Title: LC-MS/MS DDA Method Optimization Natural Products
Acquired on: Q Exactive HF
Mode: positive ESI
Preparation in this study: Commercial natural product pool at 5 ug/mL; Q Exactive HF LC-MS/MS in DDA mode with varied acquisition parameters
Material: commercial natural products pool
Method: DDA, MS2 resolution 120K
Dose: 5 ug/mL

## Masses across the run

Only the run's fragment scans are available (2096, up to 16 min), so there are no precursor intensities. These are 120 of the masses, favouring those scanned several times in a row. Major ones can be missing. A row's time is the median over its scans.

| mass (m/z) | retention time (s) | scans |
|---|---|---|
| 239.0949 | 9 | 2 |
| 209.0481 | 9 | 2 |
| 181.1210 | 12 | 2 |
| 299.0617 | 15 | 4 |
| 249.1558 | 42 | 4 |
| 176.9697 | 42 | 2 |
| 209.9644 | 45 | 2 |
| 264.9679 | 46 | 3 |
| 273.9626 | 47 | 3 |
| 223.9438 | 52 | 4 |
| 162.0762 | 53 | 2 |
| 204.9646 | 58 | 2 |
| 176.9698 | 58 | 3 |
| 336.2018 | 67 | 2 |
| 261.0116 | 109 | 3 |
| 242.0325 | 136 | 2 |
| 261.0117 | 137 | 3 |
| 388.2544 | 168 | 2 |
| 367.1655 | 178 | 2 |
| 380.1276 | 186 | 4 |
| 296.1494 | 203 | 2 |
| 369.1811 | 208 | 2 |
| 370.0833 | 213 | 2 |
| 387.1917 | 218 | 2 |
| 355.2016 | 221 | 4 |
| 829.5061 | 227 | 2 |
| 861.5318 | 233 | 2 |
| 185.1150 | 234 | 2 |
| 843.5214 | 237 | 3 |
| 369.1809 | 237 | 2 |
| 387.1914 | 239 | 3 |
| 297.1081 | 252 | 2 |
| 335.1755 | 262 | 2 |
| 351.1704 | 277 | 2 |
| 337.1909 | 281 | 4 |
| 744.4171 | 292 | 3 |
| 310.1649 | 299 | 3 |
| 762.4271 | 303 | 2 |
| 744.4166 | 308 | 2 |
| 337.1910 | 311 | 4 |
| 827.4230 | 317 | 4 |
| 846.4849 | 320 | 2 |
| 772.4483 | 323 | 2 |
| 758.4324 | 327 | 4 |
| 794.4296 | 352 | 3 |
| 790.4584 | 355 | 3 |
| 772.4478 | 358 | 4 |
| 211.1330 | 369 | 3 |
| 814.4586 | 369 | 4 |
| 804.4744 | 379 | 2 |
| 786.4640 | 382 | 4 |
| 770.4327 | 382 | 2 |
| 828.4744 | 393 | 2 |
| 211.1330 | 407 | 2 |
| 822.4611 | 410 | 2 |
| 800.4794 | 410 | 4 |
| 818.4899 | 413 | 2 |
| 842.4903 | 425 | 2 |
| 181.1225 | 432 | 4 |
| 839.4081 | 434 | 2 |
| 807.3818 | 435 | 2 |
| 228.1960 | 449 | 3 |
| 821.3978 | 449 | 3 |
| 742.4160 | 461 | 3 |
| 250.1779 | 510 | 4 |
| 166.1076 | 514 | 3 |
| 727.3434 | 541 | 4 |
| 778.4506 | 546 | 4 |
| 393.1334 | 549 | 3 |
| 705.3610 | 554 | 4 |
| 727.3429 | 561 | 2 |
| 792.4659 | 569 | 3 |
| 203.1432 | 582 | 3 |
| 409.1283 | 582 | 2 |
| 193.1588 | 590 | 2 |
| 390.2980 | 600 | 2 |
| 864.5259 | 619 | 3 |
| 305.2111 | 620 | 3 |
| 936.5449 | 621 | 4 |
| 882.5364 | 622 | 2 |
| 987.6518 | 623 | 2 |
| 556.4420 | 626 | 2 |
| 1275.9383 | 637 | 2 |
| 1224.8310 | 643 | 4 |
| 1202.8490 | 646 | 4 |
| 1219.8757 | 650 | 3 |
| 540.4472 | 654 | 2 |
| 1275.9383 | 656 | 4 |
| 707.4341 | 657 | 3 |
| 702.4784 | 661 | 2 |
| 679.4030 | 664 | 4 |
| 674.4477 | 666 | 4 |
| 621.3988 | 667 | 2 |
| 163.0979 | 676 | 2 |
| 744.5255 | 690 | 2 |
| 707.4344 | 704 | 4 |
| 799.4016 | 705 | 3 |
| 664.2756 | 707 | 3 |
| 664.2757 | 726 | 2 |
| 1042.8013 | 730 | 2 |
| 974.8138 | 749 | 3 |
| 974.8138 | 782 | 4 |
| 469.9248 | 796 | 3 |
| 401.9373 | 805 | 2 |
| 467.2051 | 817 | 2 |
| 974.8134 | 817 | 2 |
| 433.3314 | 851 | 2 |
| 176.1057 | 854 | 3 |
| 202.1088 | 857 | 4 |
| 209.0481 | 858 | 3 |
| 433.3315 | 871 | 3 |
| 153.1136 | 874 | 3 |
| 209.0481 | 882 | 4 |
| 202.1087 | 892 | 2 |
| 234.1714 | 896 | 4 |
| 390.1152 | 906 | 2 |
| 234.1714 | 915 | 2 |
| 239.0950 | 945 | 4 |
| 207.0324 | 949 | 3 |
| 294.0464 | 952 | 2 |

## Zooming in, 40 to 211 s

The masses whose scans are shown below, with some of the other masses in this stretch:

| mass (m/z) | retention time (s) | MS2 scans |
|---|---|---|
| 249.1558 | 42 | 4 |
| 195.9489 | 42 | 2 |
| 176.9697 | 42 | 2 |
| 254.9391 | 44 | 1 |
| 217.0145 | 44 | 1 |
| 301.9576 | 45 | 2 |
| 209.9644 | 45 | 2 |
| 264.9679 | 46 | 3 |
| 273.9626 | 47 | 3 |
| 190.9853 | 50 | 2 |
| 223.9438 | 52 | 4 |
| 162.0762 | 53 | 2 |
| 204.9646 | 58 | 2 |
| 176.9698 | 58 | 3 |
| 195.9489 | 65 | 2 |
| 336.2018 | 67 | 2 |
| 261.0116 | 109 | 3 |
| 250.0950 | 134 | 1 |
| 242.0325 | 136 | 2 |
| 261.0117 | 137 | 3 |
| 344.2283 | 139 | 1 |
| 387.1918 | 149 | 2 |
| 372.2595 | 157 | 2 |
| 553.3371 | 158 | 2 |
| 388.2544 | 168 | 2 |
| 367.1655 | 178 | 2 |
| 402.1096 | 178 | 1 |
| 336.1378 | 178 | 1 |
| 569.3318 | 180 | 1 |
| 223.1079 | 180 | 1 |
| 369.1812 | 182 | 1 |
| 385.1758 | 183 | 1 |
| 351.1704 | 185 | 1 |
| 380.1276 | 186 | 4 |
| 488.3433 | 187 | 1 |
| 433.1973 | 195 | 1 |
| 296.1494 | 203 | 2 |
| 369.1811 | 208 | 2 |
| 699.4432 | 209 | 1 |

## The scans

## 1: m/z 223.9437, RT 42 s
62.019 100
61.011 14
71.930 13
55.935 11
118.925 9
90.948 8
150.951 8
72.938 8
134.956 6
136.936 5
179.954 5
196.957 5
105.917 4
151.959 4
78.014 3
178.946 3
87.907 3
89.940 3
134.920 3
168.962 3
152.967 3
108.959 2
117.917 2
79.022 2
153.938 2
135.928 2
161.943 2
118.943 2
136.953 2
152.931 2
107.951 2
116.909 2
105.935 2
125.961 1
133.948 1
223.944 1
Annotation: Likely inorganic or metal-containing ion.

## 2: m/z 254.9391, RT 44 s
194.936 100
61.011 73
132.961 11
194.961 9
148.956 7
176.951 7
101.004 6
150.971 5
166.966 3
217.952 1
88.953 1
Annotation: Likely inorganic or metal-containing ion.

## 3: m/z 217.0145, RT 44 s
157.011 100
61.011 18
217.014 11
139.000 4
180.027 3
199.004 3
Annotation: Tentative composition C6H10NaO5S+. The call may need more than this one scan.
Annotated peaks: 61.011: C2H5S+; 157.011: C4H6NaO5+; 217.014: precursor

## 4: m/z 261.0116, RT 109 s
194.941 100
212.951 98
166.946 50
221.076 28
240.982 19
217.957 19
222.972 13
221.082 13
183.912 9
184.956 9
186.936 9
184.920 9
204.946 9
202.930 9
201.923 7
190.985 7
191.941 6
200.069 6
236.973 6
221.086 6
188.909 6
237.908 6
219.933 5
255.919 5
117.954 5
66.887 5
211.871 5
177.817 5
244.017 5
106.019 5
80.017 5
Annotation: Likely inorganic or metal-containing ion.

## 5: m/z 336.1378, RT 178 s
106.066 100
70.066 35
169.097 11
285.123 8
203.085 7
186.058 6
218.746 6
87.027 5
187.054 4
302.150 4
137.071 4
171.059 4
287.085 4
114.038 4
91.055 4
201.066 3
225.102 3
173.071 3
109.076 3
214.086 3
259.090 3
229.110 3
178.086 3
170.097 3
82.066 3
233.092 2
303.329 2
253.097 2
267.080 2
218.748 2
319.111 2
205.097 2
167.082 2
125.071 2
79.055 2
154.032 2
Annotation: Ion C16H22N3O3S+, likely [M+H]+ of C16H21N3O3S; structure open.
Annotated peaks: 70.066: C4H8N+; 87.027: C4H7S+; 106.066: C7H8N+; 137.071: C7H9N2O+; 169.097: C8H13N2O2+; 171.059: C7H11N2OS+; 186.058: C8H12NO2S+; 203.085: C8H15N2O2S+; 285.123: C16H17N2O3+; 302.150: C16H20N3O3+

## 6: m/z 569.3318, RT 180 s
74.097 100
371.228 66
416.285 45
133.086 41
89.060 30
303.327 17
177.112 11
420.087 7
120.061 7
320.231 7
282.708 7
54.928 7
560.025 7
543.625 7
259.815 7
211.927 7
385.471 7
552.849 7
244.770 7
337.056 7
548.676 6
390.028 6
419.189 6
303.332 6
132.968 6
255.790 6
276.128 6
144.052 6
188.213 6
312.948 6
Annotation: By mass alone: 133.086 C6H13O3+, 89.060 C4H9O2+. Possible markers: 133.086 (polyethylene glycol unit), 89.060 (polyethylene glycol unit).

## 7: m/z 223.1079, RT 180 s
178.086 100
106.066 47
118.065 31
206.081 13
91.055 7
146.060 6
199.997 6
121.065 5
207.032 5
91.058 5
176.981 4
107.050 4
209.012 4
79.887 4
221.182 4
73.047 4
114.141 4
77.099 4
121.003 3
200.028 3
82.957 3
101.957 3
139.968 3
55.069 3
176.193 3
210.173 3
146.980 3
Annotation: Ion C11H15N2O3+, likely [M+H]+ of C11H14N2O3; structure open.
Annotated peaks: 91.055: C7H7+; 106.066: C7H8N+; 107.050: C7H7O+; 118.065: C8H8N+; 121.065: C8H9O+; 146.060: C9H8NO+; 178.086: C10H12NO2+; 206.081: C11H12NO3+

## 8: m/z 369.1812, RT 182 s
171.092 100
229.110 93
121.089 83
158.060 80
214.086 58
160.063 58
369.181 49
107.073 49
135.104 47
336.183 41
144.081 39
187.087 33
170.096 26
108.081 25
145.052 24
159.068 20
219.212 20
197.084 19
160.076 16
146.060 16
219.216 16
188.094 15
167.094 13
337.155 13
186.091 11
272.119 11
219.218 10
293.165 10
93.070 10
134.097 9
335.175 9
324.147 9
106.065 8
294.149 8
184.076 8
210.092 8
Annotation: Ion C21H25N2O4+, likely [M+H]+ of C21H24N2O4; structure open.
Annotated peaks: 93.070: C7H9+; 106.065: C7H8N+; 107.073: C7H9N+•; 108.081: C7H10N+; 121.089: C8H11N+•; 134.097: C9H12N+; 135.104: C9H13N+•; 144.081: C10H10N+; 145.052: C9H7NO+•; 146.060: C9H8NO+; 158.060: C10H8NO+; 159.068: C10H9NO+•; 160.063: C9H8N2O+•; 160.076: C10H10NO+; 167.094: C9H13NO2+•; 170.096: C12H12N+; 171.092: C11H11N2+; 184.076: C12H10NO+; 186.091: C12H12NO+; 187.087: C11H11N2O+; 188.094: C11H12N2O+•; 197.084: C13H11NO+•; 210.092: C14H12NO+; 214.086: C13H12NO2+; 229.110: C14H15NO2+•; 272.119: C20H16O+•; 293.165: C19H21N2O+; 294.149: C19H20NO2+; 337.155: C20H21N2O3+; 369.181: precursor

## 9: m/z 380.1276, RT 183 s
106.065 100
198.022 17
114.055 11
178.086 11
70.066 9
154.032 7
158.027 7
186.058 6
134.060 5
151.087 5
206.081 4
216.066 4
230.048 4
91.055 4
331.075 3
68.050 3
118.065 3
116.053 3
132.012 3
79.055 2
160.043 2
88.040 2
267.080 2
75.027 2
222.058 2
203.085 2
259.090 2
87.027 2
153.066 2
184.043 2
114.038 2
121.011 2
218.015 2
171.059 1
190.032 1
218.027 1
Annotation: Ion C17H22N3O5S+, likely [M+H]+ of C17H21N3O5S; structure open.
Annotated peaks: 70.066: C4H8N+; 106.065: C7H8N+; 114.055: C5H8NO2+; 134.060: C8H8NO+; 151.087: C8H11N2O+; 154.032: C7H8NOS+; 158.027: C6H8NO2S+; 178.086: C10H12NO2+; 186.058: C8H12NO2S+; 198.022: C8H8NO3S+
Candidates for C17H21N3O5S [M+H]+, with the chance of each: 0.07 COC(=O)C(NC(=O)C(N)c1ccccc1)C1NC(C(=O)O)=C(C)CS1 (in silico); 0.06 COC1(NC(=O)C(N)c2ccccc2)C(=O)N2C(C(=O)O)C(C)(C)SC21; 0.87 something else

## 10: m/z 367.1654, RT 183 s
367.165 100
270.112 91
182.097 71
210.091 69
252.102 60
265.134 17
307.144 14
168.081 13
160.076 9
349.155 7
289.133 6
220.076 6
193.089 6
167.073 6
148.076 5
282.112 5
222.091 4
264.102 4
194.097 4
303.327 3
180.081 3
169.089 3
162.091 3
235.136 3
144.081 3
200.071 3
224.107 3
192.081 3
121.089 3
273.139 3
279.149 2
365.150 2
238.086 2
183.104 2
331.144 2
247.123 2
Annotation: Ion formula C21H23N2O4+; adduct and structure open.
Annotated peaks: 148.076: C9H10NO+; 160.076: C10H10NO+; 168.081: C12H10N+; 182.097: C13H12N+; 194.097: C14H12N+; 210.091: C14H12NO+; 220.076: C15H10NO+; 222.091: C15H12NO+; 252.102: C16H14NO2+; 264.102: C17H14NO2+; 265.134: C17H17N2O+; 270.112: C16H16NO3+; 282.112: C17H16NO3+; 289.133: C19H17N2O+; 307.144: C19H19N2O2+; 349.155: C21H21N2O3+; 367.165: precursor

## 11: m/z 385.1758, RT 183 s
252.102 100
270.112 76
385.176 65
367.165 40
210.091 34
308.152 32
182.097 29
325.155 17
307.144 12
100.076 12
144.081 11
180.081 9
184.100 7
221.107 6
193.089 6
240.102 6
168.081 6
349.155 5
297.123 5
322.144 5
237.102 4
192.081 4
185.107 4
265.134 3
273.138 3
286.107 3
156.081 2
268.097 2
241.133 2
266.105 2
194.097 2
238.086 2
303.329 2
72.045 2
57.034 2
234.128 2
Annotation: Ion C21H25N2O5+, likely [M+H]+ of C21H24N2O5; structure open.
Annotated peaks: 100.076: C5H10NO+; 144.081: C10H10N+; 168.081: C12H10N+; 180.081: C13H10N+; 182.097: C13H12N+; 192.081: C14H10N+; 210.091: C14H12NO+; 221.107: C15H13N2+; 237.102: C15H13N2O+; 240.102: C15H14NO2+; 252.102: C16H14NO2+; 270.112: C16H16NO3+; 297.123: C17H17N2O3+; 307.144: C19H19N2O2+; 308.152: C19H20N2O2+•; 322.144: C20H20NO3+; 325.155: C19H21N2O3+; 349.155: C21H21N2O3+; 367.165: C21H23N2O4+; 385.176: precursor

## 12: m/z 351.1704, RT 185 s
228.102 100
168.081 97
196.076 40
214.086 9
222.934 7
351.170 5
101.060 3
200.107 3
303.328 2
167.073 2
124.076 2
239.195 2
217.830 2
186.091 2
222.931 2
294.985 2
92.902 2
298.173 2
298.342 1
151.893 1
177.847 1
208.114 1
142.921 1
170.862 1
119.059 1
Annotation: Ion C21H23N2O3+, likely [M+H]+ of C21H22N2O3; structure open.
Annotated peaks: 168.081: C12H10N+; 196.076: C13H10NO+; 214.086: C13H12NO2+; 228.102: C14H14NO2+; 351.170: precursor

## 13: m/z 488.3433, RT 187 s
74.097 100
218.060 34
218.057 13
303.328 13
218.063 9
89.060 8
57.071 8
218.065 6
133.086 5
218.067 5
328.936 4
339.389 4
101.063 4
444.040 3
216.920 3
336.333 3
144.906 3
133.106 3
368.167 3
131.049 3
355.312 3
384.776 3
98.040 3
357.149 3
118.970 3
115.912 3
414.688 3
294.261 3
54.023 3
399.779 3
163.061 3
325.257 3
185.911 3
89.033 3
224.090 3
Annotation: By mass alone: 133.086 C6H13O3+, 89.060 C4H9O2+.

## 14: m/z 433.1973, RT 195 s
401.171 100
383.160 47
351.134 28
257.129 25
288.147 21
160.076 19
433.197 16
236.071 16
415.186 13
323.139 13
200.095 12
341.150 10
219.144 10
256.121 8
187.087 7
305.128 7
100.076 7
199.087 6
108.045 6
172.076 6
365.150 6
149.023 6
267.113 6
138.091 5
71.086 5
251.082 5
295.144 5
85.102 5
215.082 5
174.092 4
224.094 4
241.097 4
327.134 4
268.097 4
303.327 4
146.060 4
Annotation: Ion C22H29N2O7+, likely [M+H]+ of C22H28N2O7; structure open.
Annotated peaks: 71.086: C5H11+; 85.102: C6H13+; 100.076: C5H10NO+; 108.045: C6H6NO+; 138.091: C8H12NO+; 149.023: C8H5O3+; 160.076: C10H10NO+; 172.076: C11H10NO+; 174.092: C11H12NO+; 187.087: C11H11N2O+; 199.087: C12H11N2O+; 200.095: C12H12N2O+•; 215.082: C12H11N2O2+; 236.071: C15H10NO2+; 257.129: C15H17N2O2+; 267.113: C16H15N2O2+; 288.147: C16H20N2O3+•; 295.144: C18H19N2O2+; 305.128: C19H17N2O2+; 323.139: C19H19N2O3+; 341.150: C19H21N2O4+; 351.134: C20H19N2O4+; 365.150: C21H21N2O4+; 383.160: C21H23N2O5+; 401.171: C21H25N2O6+; 415.186: C22H27N2O6+; 433.197: precursor

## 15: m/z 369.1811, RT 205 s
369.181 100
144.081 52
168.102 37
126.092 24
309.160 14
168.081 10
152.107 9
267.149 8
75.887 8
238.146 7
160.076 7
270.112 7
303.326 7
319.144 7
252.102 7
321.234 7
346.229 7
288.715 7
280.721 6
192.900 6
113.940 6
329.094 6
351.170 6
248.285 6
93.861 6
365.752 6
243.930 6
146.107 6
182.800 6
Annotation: Ion C21H25N2O4+, likely [M+H]+ of C21H24N2O4; structure open.
Annotated peaks: 126.092: C7H12NO+; 144.081: C10H10N+; 152.107: C9H14NO+; 160.076: C10H10NO+; 168.081: C12H10N+; 168.102: C9H14NO2+; 238.146: C16H18N2+•; 252.102: C16H14NO2+; 267.149: C17H19N2O+; 270.112: C16H16NO3+; 309.160: C19H21N2O2+; 319.144: C20H19N2O2+; 351.170: C21H23N2O3+; 369.181: precursor
Candidates for C21H24N2O4 [M+H]+, with the chance of each: 0.05 Tetrahydroalstonine N-oxide, COC(=O)C1=COC(C)C2C[N+]3([O-])CCc4c([nH]c5ccccc45)C3CC12; 0.04 COC(=O)C1=COC(C)C2CN3CCc4c([nH]c5ccccc45)C3C(O)C12; 0.03 COC(=O)C12CC3CC(C(C)O)C1N(CCc1c2[nH]c2ccccc12)C3=O; 0.88 something else

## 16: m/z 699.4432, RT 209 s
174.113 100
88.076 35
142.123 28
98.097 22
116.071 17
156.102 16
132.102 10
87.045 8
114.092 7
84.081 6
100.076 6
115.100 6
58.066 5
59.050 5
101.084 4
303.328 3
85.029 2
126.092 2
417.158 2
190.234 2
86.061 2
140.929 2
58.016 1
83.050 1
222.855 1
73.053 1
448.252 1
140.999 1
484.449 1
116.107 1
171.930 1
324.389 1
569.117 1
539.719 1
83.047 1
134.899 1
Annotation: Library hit: COC1C(O)CC(=O)OC(C)CC=CC=CC(OC2CCC(N(C)C)C(C)O2)C(C)CC(CC=O)C1OC1OC(C)C(O)C(N(C)C)C1O; C36H62N2O11; [M+H]+. Regioisomers cannot be ruled out by MS2.
Annotated peaks: 84.081: C5H10N+; 88.076: C4H10NO+; 98.097: C6H12N+; 100.076: C5H10NO+; 114.092: C6H12NO+; 116.071: C5H10NO2+; 132.102: C6H14NO2+; 142.123: C8H16NO+ (piece *C1CCC(N(C)C)C(C)O1); 156.102: C8H14NO2+; 174.113: C8H16NO3+ (piece *C1OC(C)C(O)C(N(C)C)C1O)

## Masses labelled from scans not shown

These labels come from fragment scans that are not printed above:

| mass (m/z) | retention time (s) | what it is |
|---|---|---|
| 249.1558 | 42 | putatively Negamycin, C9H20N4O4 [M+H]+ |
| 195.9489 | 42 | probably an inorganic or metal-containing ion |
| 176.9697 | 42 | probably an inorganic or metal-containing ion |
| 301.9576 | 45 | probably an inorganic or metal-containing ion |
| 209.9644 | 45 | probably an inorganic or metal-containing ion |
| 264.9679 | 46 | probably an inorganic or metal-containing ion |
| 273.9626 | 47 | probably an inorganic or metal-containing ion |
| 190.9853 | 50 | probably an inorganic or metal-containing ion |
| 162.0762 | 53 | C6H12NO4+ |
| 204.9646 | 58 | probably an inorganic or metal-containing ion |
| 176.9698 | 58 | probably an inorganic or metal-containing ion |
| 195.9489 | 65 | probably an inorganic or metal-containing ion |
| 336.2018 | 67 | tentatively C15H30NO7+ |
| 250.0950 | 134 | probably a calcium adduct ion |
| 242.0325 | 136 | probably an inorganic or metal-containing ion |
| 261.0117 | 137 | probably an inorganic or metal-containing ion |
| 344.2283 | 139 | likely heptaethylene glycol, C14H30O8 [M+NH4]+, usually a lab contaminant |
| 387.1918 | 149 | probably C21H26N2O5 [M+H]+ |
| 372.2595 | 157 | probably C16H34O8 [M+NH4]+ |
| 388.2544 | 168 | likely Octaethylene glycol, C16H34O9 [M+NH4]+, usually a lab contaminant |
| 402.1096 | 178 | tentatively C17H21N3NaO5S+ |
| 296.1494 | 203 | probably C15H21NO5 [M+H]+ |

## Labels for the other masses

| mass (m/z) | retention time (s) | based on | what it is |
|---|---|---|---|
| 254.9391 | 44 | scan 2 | probably an inorganic or metal-containing ion |
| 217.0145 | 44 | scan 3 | tentatively C6H10NaO5S+ |
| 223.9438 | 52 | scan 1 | probably an inorganic or metal-containing ion |
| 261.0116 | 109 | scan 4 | probably an inorganic or metal-containing ion |
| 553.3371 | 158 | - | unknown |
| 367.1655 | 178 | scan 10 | C21H23N2O4+ |
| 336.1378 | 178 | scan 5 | probably C16H21N3O3S [M+H]+ |
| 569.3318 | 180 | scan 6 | unknown |
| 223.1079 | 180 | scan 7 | probably C11H14N2O3 [M+H]+ |
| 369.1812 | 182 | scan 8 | probably C21H24N2O4 [M+H]+ |
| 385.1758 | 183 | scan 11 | probably C21H24N2O5 [M+H]+ |
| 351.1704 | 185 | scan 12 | probably C21H22N2O3 [M+H]+ |
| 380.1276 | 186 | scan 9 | probably C17H21N3O5S [M+H]+ |
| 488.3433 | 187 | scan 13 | unknown |
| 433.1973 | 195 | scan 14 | probably C22H28N2O7 [M+H]+ |
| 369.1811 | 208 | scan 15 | probably C21H24N2O4 [M+H]+ |
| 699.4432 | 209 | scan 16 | putatively COC1C(O)CC(=O)OC(C)CC=CC=CC(OC2CCC(N(C)C)C(C)O2)C(C)CC(CC=O)C1OC1OC(C)C(O)C(N(C)C)C1O, C36H62N2O11 [M+H]+ |